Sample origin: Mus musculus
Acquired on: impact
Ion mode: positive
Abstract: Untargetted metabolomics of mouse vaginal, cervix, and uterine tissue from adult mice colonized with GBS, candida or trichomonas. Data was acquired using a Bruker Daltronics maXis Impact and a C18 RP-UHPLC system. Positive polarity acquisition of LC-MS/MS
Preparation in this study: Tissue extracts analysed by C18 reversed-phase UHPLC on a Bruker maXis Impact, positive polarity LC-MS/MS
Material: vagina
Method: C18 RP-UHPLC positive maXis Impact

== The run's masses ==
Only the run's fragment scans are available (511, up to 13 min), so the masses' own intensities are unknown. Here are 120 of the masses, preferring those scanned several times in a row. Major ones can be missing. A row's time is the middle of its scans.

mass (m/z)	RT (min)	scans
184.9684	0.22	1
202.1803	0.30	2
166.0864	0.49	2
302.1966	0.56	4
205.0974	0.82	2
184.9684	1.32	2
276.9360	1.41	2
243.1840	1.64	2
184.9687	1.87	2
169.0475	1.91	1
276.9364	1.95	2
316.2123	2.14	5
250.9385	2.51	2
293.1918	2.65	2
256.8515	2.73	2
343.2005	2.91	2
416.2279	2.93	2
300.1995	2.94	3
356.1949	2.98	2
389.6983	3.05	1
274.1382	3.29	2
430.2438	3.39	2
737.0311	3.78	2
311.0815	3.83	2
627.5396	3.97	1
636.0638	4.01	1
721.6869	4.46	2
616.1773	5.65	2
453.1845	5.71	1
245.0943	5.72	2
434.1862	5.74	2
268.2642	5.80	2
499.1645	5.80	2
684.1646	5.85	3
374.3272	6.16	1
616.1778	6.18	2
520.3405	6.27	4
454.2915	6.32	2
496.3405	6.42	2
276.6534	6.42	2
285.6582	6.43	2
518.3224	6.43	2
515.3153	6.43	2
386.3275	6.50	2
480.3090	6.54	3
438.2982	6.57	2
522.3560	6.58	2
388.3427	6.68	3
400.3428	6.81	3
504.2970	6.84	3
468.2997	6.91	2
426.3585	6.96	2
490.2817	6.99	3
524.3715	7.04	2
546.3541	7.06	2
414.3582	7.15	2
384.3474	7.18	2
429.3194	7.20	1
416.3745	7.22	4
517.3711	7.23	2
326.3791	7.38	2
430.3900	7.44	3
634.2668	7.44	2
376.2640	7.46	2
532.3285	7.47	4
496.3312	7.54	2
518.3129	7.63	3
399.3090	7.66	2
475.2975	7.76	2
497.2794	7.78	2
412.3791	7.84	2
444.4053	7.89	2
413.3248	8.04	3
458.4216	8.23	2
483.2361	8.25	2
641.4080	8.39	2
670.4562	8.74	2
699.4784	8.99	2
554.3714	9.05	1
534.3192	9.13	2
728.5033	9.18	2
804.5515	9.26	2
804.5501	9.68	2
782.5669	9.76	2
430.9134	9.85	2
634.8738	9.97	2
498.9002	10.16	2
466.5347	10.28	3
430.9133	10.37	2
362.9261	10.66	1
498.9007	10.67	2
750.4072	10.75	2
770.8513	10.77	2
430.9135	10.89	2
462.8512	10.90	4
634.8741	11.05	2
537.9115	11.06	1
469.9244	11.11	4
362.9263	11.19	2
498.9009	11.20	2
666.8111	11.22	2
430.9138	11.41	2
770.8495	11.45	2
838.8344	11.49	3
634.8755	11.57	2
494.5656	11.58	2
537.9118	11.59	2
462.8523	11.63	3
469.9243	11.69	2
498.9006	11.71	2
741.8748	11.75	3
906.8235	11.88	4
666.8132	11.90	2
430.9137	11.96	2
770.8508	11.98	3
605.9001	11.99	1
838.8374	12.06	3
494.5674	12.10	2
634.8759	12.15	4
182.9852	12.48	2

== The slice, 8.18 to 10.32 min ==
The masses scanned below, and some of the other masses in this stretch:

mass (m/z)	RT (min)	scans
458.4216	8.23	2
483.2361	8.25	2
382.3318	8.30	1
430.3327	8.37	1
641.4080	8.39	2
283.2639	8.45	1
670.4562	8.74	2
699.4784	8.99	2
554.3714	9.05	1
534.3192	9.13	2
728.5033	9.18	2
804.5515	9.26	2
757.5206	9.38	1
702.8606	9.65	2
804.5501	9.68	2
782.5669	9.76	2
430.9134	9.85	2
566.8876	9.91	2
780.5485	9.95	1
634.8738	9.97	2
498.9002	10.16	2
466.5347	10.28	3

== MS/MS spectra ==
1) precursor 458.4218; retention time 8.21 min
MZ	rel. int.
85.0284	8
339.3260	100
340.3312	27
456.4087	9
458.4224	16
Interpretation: Ranked ion formulas (unconfirmed): C27H56NO4+ 0.24. Fragments with one fitting formula: 85.0284 C4H5O2+.

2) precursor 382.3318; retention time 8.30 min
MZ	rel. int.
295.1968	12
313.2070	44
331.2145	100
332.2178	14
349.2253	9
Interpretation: Tentative composition C23H44NO3+. Much of the strong signal is not assigned to this ion.

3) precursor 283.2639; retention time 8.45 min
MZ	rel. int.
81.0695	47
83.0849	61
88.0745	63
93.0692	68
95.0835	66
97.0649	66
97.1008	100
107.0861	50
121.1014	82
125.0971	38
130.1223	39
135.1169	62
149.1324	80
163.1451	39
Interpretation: Ion formula C18H35O2+; adduct and structure open. A better scan would help confirm this. (p = 0.97).
Fragment ions: m/z 81.0695 C6H9+; m/z 83.0849 C6H11+; m/z 93.0692 C7H9+; m/z 97.0649 C6H9O+; m/z 97.1008 C7H13+; m/z 107.0861 C8H11+; m/z 121.1014 C9H13+; m/z 135.1169 C10H15+; m/z 149.1324 C11H17+

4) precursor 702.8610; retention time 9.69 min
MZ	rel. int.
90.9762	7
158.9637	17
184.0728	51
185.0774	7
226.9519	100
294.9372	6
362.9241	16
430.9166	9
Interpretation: Likely salt cluster ion. A better scan would help confirm this. (p = 0.80)

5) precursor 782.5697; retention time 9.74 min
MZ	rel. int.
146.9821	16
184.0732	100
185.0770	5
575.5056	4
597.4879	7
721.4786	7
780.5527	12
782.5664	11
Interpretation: Tentative composition C44H81NO8P+. (p = 0.70). Likely class: Glycerophospholipids.
Fragment ions: m/z 184.0732 C5H15NO4P+; m/z 575.5056 C37H67O4+; m/z 782.5664 C44H81NO8P+ (precursor)

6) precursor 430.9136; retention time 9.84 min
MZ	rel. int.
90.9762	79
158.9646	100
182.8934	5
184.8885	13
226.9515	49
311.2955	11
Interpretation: Likely salt cluster ion. (p = 0.84)

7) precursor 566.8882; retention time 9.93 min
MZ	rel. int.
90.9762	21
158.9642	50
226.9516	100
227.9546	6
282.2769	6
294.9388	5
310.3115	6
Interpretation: Likely salt cluster ion. (p = 0.80)

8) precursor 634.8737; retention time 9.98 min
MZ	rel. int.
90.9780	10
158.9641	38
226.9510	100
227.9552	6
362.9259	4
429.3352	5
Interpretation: Likely salt cluster ion. (p = 0.80)

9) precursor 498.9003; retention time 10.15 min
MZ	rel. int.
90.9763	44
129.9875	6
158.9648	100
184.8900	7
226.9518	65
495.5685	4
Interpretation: Likely salt cluster ion. (p = 0.96)

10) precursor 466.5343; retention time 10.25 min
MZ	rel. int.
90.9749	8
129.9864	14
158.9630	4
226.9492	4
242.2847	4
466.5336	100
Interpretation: Likely inorganic or metal-containing ion. (p = 0.80)

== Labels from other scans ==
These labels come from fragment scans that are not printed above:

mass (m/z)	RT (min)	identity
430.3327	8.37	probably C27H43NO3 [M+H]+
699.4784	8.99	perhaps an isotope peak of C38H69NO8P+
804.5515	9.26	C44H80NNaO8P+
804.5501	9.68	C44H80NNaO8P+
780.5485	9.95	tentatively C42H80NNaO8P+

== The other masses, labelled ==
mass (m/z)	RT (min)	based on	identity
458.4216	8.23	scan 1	unknown
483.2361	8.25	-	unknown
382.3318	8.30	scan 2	tentatively C23H44NO3+ (the spectrum may be mixed)
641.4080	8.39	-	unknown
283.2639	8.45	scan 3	probably C18H35O2+
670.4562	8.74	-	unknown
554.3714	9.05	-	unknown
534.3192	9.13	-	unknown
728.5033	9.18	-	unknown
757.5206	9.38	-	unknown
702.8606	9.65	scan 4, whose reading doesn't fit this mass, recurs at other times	unknown (perhaps background, or a peak's tail)
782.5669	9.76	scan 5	tentatively C44H81NO8P+
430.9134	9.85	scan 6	probably a salt cluster ion
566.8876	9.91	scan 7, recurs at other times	probably a salt cluster ion (perhaps background, or a peak's tail)
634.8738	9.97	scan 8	probably a salt cluster ion
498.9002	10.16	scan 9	probably a salt cluster ion
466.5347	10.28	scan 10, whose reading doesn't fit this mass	unknown